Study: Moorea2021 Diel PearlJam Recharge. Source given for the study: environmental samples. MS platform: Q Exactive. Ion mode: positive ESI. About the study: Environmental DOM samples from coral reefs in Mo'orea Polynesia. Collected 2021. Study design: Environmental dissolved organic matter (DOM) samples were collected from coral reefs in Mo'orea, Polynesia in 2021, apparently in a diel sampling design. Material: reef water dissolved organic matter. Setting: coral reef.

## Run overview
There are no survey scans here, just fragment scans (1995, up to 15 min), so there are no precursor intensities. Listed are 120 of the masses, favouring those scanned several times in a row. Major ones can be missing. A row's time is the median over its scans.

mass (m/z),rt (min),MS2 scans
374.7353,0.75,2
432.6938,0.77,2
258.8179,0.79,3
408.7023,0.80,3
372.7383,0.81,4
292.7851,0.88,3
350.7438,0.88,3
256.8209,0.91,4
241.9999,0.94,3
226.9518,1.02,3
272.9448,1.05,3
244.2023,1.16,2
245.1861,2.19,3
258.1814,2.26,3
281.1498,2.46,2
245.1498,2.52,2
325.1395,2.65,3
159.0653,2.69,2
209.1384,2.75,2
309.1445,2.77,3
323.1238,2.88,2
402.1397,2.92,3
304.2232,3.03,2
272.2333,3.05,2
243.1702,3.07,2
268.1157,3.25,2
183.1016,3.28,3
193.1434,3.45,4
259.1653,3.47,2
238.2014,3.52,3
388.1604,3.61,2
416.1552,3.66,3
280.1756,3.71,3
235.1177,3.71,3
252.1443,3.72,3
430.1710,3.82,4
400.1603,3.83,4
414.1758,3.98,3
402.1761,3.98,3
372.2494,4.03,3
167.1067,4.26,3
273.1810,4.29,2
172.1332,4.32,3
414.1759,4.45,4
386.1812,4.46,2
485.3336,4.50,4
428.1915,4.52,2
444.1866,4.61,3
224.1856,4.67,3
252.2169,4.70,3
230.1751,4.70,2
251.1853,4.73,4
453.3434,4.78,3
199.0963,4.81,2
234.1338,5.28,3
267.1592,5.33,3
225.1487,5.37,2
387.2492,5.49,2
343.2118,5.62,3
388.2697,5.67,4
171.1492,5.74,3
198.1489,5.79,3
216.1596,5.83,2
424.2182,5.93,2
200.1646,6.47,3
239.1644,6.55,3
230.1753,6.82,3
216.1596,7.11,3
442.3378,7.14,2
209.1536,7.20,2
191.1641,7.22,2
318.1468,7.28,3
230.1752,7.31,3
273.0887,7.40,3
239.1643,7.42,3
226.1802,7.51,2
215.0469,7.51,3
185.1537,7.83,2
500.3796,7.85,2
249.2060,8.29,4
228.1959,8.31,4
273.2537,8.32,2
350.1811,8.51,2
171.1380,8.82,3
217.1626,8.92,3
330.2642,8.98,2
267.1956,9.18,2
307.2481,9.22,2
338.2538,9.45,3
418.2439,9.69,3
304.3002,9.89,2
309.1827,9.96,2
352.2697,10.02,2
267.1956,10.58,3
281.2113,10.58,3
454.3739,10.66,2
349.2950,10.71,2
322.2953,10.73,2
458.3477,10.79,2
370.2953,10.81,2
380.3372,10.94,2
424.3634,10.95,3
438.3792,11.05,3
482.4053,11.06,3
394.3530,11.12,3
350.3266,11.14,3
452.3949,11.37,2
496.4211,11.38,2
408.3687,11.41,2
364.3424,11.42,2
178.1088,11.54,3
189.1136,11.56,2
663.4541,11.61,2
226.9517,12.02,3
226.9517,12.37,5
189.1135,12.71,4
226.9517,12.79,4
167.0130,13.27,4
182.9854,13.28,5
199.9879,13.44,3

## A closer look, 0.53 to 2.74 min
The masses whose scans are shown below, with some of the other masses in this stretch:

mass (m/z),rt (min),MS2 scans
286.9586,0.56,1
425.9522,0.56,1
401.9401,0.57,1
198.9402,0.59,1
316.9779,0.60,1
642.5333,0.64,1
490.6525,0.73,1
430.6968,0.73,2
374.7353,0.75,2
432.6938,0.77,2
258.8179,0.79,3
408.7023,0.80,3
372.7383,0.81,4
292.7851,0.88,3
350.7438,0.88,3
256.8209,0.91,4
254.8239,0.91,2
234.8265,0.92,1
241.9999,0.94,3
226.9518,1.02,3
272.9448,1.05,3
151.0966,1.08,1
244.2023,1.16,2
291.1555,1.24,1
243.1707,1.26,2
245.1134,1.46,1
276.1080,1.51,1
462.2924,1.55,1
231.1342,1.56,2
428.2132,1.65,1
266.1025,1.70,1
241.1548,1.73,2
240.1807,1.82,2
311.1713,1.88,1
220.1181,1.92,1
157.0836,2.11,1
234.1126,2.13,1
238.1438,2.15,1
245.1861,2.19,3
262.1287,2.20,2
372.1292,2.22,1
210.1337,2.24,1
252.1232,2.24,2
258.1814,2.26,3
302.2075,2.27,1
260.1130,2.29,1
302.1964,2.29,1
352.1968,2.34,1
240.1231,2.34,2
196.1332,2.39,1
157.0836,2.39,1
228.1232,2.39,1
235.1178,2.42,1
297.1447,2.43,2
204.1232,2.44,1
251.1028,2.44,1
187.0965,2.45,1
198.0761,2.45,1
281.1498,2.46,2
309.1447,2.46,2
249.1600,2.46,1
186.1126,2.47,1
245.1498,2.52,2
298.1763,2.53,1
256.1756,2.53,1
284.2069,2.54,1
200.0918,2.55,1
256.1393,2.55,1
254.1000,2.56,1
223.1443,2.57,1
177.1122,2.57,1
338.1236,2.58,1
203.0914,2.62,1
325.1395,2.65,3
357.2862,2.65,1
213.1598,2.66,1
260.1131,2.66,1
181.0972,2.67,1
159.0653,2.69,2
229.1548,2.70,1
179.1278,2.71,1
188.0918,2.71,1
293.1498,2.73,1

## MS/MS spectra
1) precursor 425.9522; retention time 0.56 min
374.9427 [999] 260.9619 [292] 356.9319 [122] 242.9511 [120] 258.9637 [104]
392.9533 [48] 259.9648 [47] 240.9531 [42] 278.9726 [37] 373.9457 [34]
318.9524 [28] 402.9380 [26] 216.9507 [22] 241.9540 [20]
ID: Likely inorganic or metal-containing ion.

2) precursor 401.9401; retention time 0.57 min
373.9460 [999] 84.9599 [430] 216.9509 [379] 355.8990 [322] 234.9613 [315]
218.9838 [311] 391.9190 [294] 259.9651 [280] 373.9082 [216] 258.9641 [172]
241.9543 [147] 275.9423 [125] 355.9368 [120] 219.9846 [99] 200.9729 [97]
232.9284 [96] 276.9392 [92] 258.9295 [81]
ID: Likely inorganic or metal-containing ion.

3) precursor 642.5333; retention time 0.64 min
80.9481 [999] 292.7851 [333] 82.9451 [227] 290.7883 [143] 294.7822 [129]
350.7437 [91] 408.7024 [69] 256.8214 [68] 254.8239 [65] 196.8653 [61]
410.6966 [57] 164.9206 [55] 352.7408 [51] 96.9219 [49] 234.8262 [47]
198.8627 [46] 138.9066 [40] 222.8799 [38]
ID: Likely inorganic or metal-containing ion.

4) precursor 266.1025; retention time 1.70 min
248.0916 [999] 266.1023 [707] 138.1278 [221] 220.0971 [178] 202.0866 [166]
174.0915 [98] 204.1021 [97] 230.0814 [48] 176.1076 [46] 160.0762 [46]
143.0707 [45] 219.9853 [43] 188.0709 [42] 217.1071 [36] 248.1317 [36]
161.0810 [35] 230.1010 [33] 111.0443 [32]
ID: Ion C13H16NO5+, likely [M+H]+ of C13H15NO5; structure open.
Peaks: 143.0707 C7H11O3+ | 160.0762 C10H10NO+ | 174.0915 C11H12NO+ (loss of C2H4O4) | 176.1076 C11H14NO+ (loss of C2H2O4) | 188.0709 C11H10NO2+ (loss of C2H6O3) | 202.0866 C12H12NO2+ (loss of CH2O2 + H2O) | 204.1021 C12H14NO2+ (loss of CH2O3) | 220.0971 C12H14NO3+ (loss of CH2O2) | 230.0814 C13H12NO3+ (loss of 2 H2O) | 248.0916 C13H14NO4+ (loss of H2O) | 266.1023 C13H16NO5+ precursor

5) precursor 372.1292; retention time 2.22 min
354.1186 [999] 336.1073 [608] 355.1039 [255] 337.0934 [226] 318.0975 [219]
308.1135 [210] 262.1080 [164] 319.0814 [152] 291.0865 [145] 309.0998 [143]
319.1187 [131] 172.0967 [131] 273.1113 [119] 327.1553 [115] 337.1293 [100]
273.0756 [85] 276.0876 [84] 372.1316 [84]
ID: The ion is C16H22NO9+.
Peaks: 172.0967 C8H14NO3+ | 262.1080 C14H16NO4+ | 273.0756 C15H13O5+ | 276.0876 C14H14NO5+ | 291.0865 C15H15O6+ | 308.1135 C15H18NO6+ (loss of CH2O2 + H2O) | 318.0975 C16H16NO6+ (loss of 3 H2O) | 319.0814 C16H15O7+ (loss of 2 H2O + NH3) | 336.1073 C16H18NO7+ (loss of 2 H2O) | 354.1186 C16H20NO8+ (loss of H2O) | 372.1316 C16H22NO9+ precursor

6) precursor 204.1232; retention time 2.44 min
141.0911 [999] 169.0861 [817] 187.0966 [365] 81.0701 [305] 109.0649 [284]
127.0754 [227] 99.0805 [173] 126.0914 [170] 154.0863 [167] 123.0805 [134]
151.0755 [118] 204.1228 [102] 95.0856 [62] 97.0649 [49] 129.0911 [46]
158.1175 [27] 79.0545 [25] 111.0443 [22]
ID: The ion is C9H18NO4+.
Peaks: 81.0701 C6H9+ | 95.0856 C7H11+ | 97.0649 C6H9O+ | 99.0805 C6H11O+ | 109.0649 C7H9O+ | 123.0805 C8H11O+ | 127.0754 C7H11O2+ (loss of C2H7NO2) | 129.0911 C7H13O2+ (loss of C2H5NO2) | 141.0911 C8H13O2+ (loss of CH5NO2) | 151.0755 C9H11O2+ (loss of 2 H2O + NH3) | 154.0863 C8H12NO2+ | 169.0861 C9H13O3+ (loss of H2O + NH3) | 187.0966 C9H15O4+ (loss of NH3) | 204.1228 C9H18NO4+ precursor

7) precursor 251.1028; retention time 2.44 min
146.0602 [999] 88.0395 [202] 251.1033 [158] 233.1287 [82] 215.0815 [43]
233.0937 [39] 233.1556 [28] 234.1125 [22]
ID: Ion C12H15N2O4+, likely [M+H]+ of C12H14N2O4; structure open.
Peaks: 88.0395 C3H6NO2+ | 146.0602 C9H8NO+ | 215.0815 C12H11N2O2+ (loss of 2 H2O) | 251.1033 C12H15N2O4+ precursor
Ranked candidates for C12H14N2O4 [M+H]+: COC(=O)C(N)CC1(O)C(=O)Nc2ccccc21 (in silico) (0.10) | other (0.90)

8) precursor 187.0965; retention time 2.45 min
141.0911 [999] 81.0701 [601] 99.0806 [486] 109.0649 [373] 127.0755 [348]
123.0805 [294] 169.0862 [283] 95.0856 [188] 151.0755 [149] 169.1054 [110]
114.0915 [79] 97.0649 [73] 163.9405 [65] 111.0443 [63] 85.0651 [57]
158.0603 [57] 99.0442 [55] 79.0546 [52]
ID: The ion is C9H15O4+.
Peaks: 79.0546 C6H7+ | 81.0701 C6H9+ | 85.0651 C5H9O+ | 95.0856 C7H11+ (loss of C2H4O4) | 97.0649 C6H9O+ (loss of C3H6O3) | 99.0442 C5H7O2+ (loss of C4H8O2) | 99.0806 C6H11O+ (loss of C3H4O3) | 109.0649 C7H9O+ (loss of C2H6O3) | 111.0443 C6H7O2+ (loss of C3H8O2) | 123.0805 C8H11O+ (loss of CH2O2 + H2O) | 127.0755 C7H11O2+ (loss of C2H4O2) | 141.0911 C8H13O2+ (loss of CH2O2) | 151.0755 C9H11O2+ (loss of 2 H2O) | 169.0862 C9H13O3+ (loss of H2O)

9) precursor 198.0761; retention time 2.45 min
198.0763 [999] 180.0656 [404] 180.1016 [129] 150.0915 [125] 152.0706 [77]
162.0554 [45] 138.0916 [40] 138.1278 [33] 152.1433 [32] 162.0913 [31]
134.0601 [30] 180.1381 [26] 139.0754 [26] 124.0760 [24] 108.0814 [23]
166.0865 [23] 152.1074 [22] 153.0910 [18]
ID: The ion is C9H12NO4+.
Peaks: 108.0814 C7H10N+ (loss of C2H2O4) | 124.0760 C7H10NO+ (loss of C2H2O3) | 134.0601 C8H8NO+ (loss of CH2O2 + H2O) | 139.0754 C8H11O2+ (loss of CHNO2) | 152.0706 C8H10NO2+ (loss of CH2O2) | 162.0554 C9H8NO2+ (loss of 2 H2O) | 180.0656 C9H10NO3+ (loss of H2O) | 198.0763 C9H12NO4+ precursor

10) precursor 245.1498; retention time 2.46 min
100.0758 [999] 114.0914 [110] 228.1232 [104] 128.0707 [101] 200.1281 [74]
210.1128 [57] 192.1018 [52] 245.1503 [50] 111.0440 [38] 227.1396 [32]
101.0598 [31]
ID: The ion is C11H21N2O4+.
Peaks: 100.0758 C5H10NO+ | 114.0914 C6H12NO+ | 128.0707 C6H10NO2+ | 192.1018 C11H14NO2+ (loss of 2 H2O + NH3) | 200.1281 C10H18NO3+ (loss of CH3NO) | 210.1128 C11H16NO3+ (loss of H2O + NH3) | 228.1232 C11H18NO4+ (loss of NH3) | 245.1503 C11H21N2O4+ precursor

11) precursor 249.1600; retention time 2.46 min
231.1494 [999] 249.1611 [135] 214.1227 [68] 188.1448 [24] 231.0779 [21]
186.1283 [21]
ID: Ion C14H21N2O2+, likely [M+H]+ of C14H20N2O2; structure open.
Peaks: 214.1227 C14H16NO+ (loss of H2O + NH3) | 231.1494 C14H19N2O+ (loss of H2O) | 249.1611 C14H21N2O2+ precursor

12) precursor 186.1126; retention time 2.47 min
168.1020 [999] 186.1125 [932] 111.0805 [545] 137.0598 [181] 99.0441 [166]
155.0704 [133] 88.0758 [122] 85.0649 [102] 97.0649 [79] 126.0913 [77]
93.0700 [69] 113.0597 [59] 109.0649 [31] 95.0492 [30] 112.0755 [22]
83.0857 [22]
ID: The ion is C9H16NO3+.
Peaks: 85.0649 C5H9O+ | 88.0758 C4H10NO+ (loss of C5H6O2) | 93.0700 C7H9+ (loss of C2H7NO3) | 97.0649 C6H9O+ (loss of C3H7NO2) | 99.0441 C5H7O2+ (loss of C4H9NO) | 111.0805 C7H11O+ (loss of C2H5NO2) | 113.0597 C6H9O2+ (loss of C3H7NO) | 126.0913 C7H12NO+ (loss of C2H4O2) | 137.0598 C8H9O2+ | 155.0704 C8H11O3+ (loss of CH5N) | 168.1020 C9H14NO2+ (loss of H2O) | 186.1125 C9H16NO3+ precursor

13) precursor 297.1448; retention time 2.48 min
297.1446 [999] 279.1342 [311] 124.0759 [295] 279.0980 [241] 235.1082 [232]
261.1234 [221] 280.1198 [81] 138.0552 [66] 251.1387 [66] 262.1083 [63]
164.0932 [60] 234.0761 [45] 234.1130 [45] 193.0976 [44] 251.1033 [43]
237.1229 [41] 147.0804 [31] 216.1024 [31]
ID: The ion is C14H21N2O5+.
Peaks: 124.0759 C7H10NO+ | 138.0552 C7H8NO2+ | 147.0804 C10H11O+ | 193.0976 C10H13N2O2+ | 216.1024 C13H14NO2+ | 234.0761 C12H12NO4+ | 234.1130 C13H16NO3+ (loss of CH5NO2) | 235.1082 C12H15N2O3+ (loss of C2H6O2) | 237.1229 C12H17N2O3+ (loss of C2H4O2) | 251.1033 C12H15N2O4+ (loss of C2H6O) | 251.1387 C13H19N2O3+ (loss of CH2O2) | 261.1234 C14H17N2O3+ (loss of 2 H2O) | 262.1083 C14H16NO4+ (loss of H2O + NH3) | 279.1342 C14H19N2O4+ (loss of H2O) | 297.1446 C14H21N2O5+ precursor

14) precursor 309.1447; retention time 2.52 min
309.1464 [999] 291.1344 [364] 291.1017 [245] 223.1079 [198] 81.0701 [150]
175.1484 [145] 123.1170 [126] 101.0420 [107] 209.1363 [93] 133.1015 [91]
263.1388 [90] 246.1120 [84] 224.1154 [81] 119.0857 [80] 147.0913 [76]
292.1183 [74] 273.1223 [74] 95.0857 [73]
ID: The ion is C15H21N2O5+.
Peaks: 81.0701 C6H9+ | 95.0857 C7H11+ | 119.0857 C9H11+ | 123.1170 C9H15+ | 133.1015 C10H13+ | 147.0913 C9H11N2+ | 175.1484 C13H19+ | 223.1079 C11H15N2O3+ (loss of C4H6O2) | 224.1154 C11H16N2O3+• | 246.1120 C14H16NO3+ (loss of CH5NO2) | 263.1388 C14H19N2O3+ (loss of CH2O2) | 291.1344 C15H19N2O4+ (loss of H2O) | 292.1183 C15H18NO5+ (loss of NH3) | 309.1464 C15H21N2O5+ precursor

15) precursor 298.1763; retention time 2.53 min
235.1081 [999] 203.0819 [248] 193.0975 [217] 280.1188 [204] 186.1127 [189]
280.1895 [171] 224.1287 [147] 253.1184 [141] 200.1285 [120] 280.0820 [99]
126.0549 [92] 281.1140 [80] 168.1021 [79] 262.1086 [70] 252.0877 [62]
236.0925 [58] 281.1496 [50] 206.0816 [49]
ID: Ion formula probably C14H24N3O4+.
Peaks: 126.0549 C6H8NO2+ | 168.1021 C9H14NO2+ | 186.1127 C9H16NO3+ | 193.0975 C10H13N2O2+ | 200.1285 C10H18NO3+ (loss of C4H6N2O) | 203.0819 C11H11N2O2+ | 206.0816 C11H12NO3+ | 224.1287 C12H18NO3+ (loss of C2H6N2O) | 235.1081 C12H15N2O3+ | 253.1184 C12H17N2O4+ (loss of C2H7N) | 281.1496 C14H21N2O4+ (loss of NH3)

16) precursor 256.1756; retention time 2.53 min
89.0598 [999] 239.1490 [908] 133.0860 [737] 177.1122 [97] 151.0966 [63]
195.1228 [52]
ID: pentaethylene glycol, OCCOCCOCCOCCOCCO; C10H22O6, [M+NH4]+. No standard was run.
Peaks: 89.0598 C4H9O2+ | 133.0860 C6H13O3+ | 151.0966 C6H15O4+ | 177.1122 C8H17O4+ | 195.1228 C8H19O5+ (loss of C2H7NO) | 239.1490 C10H23O6+ (loss of NH3)
Ranked candidates for C10H22O6 [M+NH4]+: pentaethylene glycol, OCCOCCOCCOCCOCCO (0.91) | other (0.09)

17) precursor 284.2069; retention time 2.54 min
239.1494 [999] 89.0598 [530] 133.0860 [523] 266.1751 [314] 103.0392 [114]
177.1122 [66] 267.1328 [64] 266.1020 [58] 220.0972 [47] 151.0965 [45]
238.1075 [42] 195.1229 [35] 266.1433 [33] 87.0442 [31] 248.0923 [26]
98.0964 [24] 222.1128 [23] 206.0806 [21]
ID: Ion C12H30NO6+, likely [M+NH4]+ of C12H26O6; structure open.
Peaks: 89.0598 C4H9O2+ | 103.0392 C4H7O3+ | 133.0860 C6H13O3+ | 151.0965 C6H15O4+ | 239.1494 C10H23O6+ (loss of C2H7N)
Ranked candidates for C12H26O6 [M+NH4]+: 3,6,9,12,15-Pentaoxaheptadecan-1-ol, CCOCCOCCOCCOCCOCCO (0.41) | other (0.59)

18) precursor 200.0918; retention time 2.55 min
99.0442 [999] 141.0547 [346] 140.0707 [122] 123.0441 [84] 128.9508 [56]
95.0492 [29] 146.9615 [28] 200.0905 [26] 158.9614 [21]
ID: The ion is C9H14NO4+.
Peaks: 99.0442 C5H7O2+ | 123.0441 C7H7O2+ (loss of C2H7NO2) | 140.0707 C7H10NO2+ (loss of C2H4O2) | 141.0547 C7H9O3+ (loss of C2H5NO) | 200.0905 C9H14NO4+ precursor

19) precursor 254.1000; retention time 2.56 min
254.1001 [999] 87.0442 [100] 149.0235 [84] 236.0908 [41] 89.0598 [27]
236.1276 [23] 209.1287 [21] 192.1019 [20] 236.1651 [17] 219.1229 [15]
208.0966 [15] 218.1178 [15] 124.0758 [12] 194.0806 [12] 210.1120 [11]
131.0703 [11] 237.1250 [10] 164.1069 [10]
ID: Ion C10H17NNaO5+, likely [M+Na]+ of C10H17NO5; structure open. Likely class: Carboxylic acids and derivatives. Another ion of the same compound would help confirm this.
Peaks: 87.0442 C4H7O2+ | 89.0598 C4H9O2+ | 124.0758 C7H10NO+ | 131.0703 C6H11O3+ | 149.0235 C8H5O3+ | 194.0806 C10H12NO3+ | 254.1001 C10H17NNaO5+ precursor

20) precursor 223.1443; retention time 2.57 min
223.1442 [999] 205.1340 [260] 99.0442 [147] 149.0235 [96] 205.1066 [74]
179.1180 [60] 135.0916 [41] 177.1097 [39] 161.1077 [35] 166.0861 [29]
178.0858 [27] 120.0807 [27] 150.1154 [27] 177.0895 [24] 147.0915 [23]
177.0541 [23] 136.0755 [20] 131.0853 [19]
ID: The ion is C12H19N2O2+.
Peaks: 99.0442 C5H7O2+ | 120.0807 C8H10N+ | 131.0853 C10H11+ (loss of C2H8N2O2) | 135.0916 C8H11N2+ (loss of C4H8O2) | 136.0755 C8H10NO+ (loss of C4H9NO) | 147.0915 C9H11N2+ (loss of C3H8O2) | 150.1154 C9H14N2+• | 161.1077 C10H13N2+ (loss of C2H6O2) | 166.0861 C9H12NO2+ (loss of C3H7N) | 178.0858 C10H12NO2+ (loss of C2H7N) | 179.1180 C10H15N2O+ (loss of C2H4O) | 205.1340 C12H17N2O+ (loss of H2O) | 223.1442 C12H19N2O2+ precursor

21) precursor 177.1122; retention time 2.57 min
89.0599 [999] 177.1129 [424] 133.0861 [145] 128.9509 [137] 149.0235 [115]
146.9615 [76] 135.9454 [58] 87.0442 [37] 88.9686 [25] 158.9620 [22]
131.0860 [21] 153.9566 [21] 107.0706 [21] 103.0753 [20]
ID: The ion is C8H17O4+.
Peaks: 89.0599 C4H9O2+ (loss of C4H8O2) | 133.0861 C6H13O3+ (loss of C2H4O) | 177.1129 C8H17O4+ precursor

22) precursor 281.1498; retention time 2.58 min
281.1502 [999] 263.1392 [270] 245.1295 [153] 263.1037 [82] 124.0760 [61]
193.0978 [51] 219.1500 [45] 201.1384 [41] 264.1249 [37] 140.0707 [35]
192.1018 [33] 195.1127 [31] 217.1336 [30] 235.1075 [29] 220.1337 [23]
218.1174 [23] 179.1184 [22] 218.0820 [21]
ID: The ion is C14H21N2O4+.
Peaks: 124.0760 C7H10NO+ | 140.0707 C7H10NO2+ | 179.1184 C10H15N2O+ | 192.1018 C11H14NO2+ (loss of C3H7NO2) | 193.0978 C10H13N2O2+ (loss of C4H8O2) | 195.1127 C10H15N2O2+ (loss of C4H6O2) | 201.1384 C13H17N2+ (loss of CH4O4) | 217.1336 C13H17N2O+ (loss of CH2O2 + H2O) | 218.0820 C12H12NO3+ | 218.1174 C13H16NO2+ (loss of CH5NO2) | 219.1500 C13H19N2O+ (loss of CH2O3) | 220.1337 C13H18NO2+ (loss of CH3NO2) | 235.1075 C12H15N2O3+ (loss of C2H6O) | 245.1295 C14H17N2O2+ (loss of 2 H2O) | 263.1392 C14H19N2O3+ (loss of H2O) | 281.1502 C14H21N2O4+ precursor

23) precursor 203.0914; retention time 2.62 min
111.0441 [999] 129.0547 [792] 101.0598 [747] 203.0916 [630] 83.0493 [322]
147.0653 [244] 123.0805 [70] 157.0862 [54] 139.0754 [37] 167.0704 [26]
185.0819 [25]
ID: Ion C9H15O5+, likely [M+H]+ of C9H14O5; structure open.
Peaks: 83.0493 C5H7O+ | 101.0598 C5H9O2+ | 111.0441 C6H7O2+ (loss of C3H8O3) | 123.0805 C8H11O+ (loss of CH4O4) | 129.0547 C6H9O3+ (loss of C3H6O2) | 147.0653 C6H11O4+ (loss of C3H4O) | 157.0862 C8H13O3+ (loss of CH2O2) | 203.0916 C9H15O5+ precursor
Ranked candidates: 6-(2,3-dihydroxypropoxy)-6-oxohexanoic acid, O=C(O)CCCCC(=O)OCC(O)CO as [M+H-H2O]+ (0.09) | 6-(oxiran-2-ylmethoxy)-6-oxohexanoic acid, O=C(O)CCCCC(=O)OCC1CO1 as [M+H]+ (0.03) | O=C1CCCCC(=O)OCC(O)CO1 as [M+H]+ (in silico) (0.03) | other (0.85)

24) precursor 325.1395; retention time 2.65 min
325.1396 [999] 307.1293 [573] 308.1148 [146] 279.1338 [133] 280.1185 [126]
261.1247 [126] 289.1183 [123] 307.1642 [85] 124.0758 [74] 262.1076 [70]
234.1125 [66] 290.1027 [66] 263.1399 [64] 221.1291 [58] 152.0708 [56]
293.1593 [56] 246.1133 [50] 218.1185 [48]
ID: Ion C15H21N2O6+, likely [M+H]+ of C15H20N2O6; structure open.
Peaks: 124.0758 C7H10NO+ | 152.0708 C8H10NO2+ | 218.1185 C13H16NO2+ | 221.1291 C12H17N2O2+ | 234.1125 C13H16NO3+ (loss of C2H5NO3) | 246.1133 C14H16NO3+ (loss of CH5NO3) | 262.1076 C14H16NO4+ (loss of CH5NO2) | 263.1399 C14H19N2O3+ (loss of CH2O3) | 279.1338 C14H19N2O4+ (loss of CH2O2) | 280.1185 C14H18NO5+ (loss of CH3NO) | 289.1183 C15H17N2O4+ (loss of 2 H2O) | 290.1027 C15H16NO5+ (loss of H2O + NH3) | 307.1293 C15H19N2O5+ (loss of H2O) | 325.1396 C15H21N2O6+ precursor

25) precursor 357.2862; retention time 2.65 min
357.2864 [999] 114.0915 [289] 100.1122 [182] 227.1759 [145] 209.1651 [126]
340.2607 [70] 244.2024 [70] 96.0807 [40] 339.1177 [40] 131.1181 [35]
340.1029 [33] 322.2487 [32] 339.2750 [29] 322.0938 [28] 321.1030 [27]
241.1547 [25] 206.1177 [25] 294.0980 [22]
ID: Ion C18H37N4O3+, likely [M+H]+ of C18H36N4O3; structure open.
Peaks: 96.0807 C6H10N+ | 100.1122 C6H14N+ | 114.0915 C6H12NO+ | 131.1181 C6H15N2O+ | 209.1651 C12H21N2O+ | 227.1759 C12H23N2O2+ | 241.1547 C12H21N2O3+ | 244.2024 C12H26N3O2+ | 322.2487 C18H32N3O2+ (loss of H2O + NH3) | 339.2750 C18H35N4O2+ (loss of H2O) | 340.2607 C18H34N3O3+ (loss of NH3) | 357.2864 C18H37N4O3+ precursor

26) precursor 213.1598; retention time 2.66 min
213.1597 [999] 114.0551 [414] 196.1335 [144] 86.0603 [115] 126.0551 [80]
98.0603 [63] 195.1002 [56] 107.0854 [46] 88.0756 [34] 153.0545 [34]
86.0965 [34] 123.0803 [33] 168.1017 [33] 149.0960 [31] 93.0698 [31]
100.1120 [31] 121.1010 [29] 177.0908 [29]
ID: The ion is C11H21N2O2+.
Peaks: 86.0603 C4H8NO+ | 86.0965 C5H12N+ | 88.0756 C4H10NO+ | 93.0698 C7H9+ | 98.0603 C5H8NO+ | 100.1120 C6H14N+ | 107.0854 C8H11+ | 114.0551 C5H8NO2+ (loss of C6H13N) | 121.1010 C9H13+ (loss of C2H8N2O2) | 123.0803 C8H11O+ (loss of C3H10N2O) | 126.0551 C6H8NO2+ (loss of C5H13N) | 149.0960 C10H13O+ | 168.1017 C9H14NO2+ (loss of C2H7N) | 196.1335 C11H18NO2+ (loss of NH3) | 213.1597 C11H21N2O2+ precursor

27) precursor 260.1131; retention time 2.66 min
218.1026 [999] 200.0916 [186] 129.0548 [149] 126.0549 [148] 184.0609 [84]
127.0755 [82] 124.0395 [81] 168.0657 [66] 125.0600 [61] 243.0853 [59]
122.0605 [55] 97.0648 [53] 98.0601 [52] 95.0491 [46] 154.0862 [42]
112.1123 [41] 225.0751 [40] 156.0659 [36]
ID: The ion is C11H18NO6+.
Peaks: 95.0491 C6H7O+ | 97.0648 C6H9O+ | 98.0601 C5H8NO+ | 112.1123 C7H14N+ | 122.0605 C7H8NO+ | 124.0395 C6H6NO2+ | 125.0600 C7H9O2+ | 126.0549 C6H8NO2+ | 127.0755 C7H11O2+ | 129.0548 C6H9O3+ | 154.0862 C8H12NO2+ | 168.0657 C8H10NO3+ (loss of C3H8O3) | 184.0609 C8H10NO4+ (loss of C3H8O2) | 200.0916 C9H14NO4+ (loss of C2H4O2) | 218.1026 C9H16NO5+ (loss of C2H2O) | 225.0751 C11H13O5+ (loss of H2O + NH3)

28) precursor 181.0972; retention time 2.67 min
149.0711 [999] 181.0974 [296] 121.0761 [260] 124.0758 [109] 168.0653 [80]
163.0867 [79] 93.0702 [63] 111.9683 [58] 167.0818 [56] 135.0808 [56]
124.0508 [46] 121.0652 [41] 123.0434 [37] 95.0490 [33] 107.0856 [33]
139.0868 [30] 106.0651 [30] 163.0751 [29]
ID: The ion is C9H13N2O2+.
Peaks: 93.0702 C7H9+ (loss of C2H4N2O2) | 121.0652 C8H9O+ (loss of CH4N2O) | 121.0761 C7H9N2+ (loss of C2H4O2) | 124.0758 C7H10NO+ (loss of C2H3NO) | 149.0711 C8H9N2O+ (loss of CH4O) | 163.0867 C9H11N2O+ (loss of H2O) | 167.0818 C8H11N2O2+ (loss of CH2) | 181.0974 C9H13N2O2+ precursor

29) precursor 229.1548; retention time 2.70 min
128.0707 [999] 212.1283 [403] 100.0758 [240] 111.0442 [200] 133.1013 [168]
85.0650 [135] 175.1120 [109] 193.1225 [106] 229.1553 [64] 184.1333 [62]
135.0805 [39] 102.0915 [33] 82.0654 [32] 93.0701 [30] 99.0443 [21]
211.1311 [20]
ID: The ion is C11H21N2O3+.
Peaks: 85.0650 C5H9O+ | 100.0758 C5H10NO+ | 111.0442 C6H7O2+ | 128.0707 C6H10NO2+ | 133.1013 C10H13+ | 184.1333 C10H18NO2+ (loss of CH3NO) | 212.1283 C11H18NO3+ (loss of NH3) | 229.1553 C11H21N2O3+ precursor

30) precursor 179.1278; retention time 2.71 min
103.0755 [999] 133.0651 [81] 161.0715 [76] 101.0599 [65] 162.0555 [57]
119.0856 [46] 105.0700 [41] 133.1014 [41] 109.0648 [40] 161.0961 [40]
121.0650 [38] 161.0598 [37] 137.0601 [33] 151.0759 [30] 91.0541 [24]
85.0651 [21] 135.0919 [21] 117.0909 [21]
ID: Ion C8H19O4+, likely [M+H]+ of C8H18O4; structure open.
Peaks: 101.0599 C5H9O2+ | 103.0755 C5H11O2+ (loss of C3H8O2)
Ranked candidates for C8H18O4 [M+H]+: 2-(2-(2-ethoxyethoxy)ethoxy)ethanol, COCCOCCOCCOC (0.13) | 3-[3-(2-hydroxyethoxy)propoxy]propan-1-ol, OCCCOCCCOCCO (0.04) | other (0.83)

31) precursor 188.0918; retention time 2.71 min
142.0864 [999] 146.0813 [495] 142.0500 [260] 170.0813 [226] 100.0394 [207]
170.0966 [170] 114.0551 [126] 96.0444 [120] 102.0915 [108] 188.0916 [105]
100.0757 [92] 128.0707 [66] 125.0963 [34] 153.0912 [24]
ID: Ion C8H14NO4+, likely [M+H]+ of C8H13NO4; structure open.
Peaks: 96.0444 C5H6NO+ (loss of C3H8O3) | 100.0394 C4H6NO2+ (loss of C4H8O2) | 100.0757 C5H10NO+ (loss of C3H4O3) | 102.0915 C5H12NO+ (loss of C3H2O3) | 114.0551 C5H8NO2+ (loss of C3H6O2) | 128.0707 C6H10NO2+ (loss of C2H4O2) | 142.0500 C6H8NO3+ (loss of C2H6O) | 142.0864 C7H12NO2+ (loss of CH2O2) | 146.0813 C6H12NO3+ (loss of C2H2O) | 170.0813 C8H12NO3+ (loss of H2O) | 188.0916 C8H14NO4+ precursor

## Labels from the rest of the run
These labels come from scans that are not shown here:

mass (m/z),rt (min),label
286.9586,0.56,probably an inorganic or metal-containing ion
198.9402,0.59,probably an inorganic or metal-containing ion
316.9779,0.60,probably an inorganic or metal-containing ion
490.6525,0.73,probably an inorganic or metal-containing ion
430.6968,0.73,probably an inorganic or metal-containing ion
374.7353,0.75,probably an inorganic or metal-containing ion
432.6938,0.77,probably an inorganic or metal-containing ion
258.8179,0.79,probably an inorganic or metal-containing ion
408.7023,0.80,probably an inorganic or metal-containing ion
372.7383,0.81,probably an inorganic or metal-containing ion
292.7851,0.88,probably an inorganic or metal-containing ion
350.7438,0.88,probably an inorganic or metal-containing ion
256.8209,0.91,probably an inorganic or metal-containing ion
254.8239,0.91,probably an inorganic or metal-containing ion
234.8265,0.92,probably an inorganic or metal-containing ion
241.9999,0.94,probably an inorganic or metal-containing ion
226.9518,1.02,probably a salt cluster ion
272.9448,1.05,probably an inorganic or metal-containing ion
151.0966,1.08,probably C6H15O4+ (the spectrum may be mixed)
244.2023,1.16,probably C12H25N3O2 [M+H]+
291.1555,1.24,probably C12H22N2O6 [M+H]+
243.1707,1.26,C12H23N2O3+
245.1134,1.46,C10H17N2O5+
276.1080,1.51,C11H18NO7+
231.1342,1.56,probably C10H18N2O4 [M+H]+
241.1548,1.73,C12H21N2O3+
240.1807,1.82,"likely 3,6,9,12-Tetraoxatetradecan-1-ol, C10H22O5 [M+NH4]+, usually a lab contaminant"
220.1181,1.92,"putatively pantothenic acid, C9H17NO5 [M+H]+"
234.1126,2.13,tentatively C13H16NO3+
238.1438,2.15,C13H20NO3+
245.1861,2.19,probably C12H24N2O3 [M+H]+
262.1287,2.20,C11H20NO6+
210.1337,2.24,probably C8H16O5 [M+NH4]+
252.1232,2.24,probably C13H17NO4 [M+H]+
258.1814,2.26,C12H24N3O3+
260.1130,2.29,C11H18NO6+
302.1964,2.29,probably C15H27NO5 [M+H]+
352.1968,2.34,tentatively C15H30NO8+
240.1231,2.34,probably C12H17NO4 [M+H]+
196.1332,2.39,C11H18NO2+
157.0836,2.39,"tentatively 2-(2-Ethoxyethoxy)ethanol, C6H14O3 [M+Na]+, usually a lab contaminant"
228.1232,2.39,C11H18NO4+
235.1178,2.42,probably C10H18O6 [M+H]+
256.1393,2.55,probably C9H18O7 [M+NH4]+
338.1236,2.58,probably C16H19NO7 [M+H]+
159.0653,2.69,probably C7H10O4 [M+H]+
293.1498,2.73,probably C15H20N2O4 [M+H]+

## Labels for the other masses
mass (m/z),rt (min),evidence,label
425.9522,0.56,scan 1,probably an inorganic or metal-containing ion
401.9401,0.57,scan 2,probably an inorganic or metal-containing ion
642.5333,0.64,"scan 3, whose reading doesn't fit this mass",unknown
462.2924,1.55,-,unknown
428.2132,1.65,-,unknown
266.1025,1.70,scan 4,probably C13H15NO5 [M+H]+
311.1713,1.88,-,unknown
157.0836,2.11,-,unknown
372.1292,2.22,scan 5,C16H22NO9+
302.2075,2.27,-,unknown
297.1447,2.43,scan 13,C14H21N2O5+
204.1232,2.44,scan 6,C9H18NO4+
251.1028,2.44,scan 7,probably C12H14N2O4 [M+H]+
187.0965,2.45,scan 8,C9H15O4+
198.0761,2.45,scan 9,C9H12NO4+
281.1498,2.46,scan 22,C14H21N2O4+
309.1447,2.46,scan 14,C15H21N2O5+
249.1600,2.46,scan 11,probably C14H20N2O2 [M+H]+
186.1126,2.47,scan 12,C9H16NO3+
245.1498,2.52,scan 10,C11H21N2O4+
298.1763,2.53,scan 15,tentatively C14H24N3O4+
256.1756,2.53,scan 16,"pentaethylene glycol, C10H22O6 [M+NH4]+, usually a lab contaminant"
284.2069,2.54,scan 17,probably C12H26O6 [M+NH4]+
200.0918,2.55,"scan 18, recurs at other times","C9H14NO4+ (perhaps background, or a peak's tail)"
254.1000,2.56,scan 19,probably C10H17NO5 [M+Na]+
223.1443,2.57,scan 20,C12H19N2O2+
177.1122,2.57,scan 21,C8H17O4+
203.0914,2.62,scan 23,probably C9H14O5 [M+H]+
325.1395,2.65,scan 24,probably C15H20N2O6 [M+H]+
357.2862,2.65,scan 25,probably C18H36N4O3 [M+H]+
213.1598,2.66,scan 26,C11H21N2O2+
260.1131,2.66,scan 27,C11H18NO6+
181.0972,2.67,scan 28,C9H13N2O2+
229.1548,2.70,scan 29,C11H21N2O3+
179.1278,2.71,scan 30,probably C8H18O4 [M+H]+
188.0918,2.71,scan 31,probably C8H13NO4 [M+H]+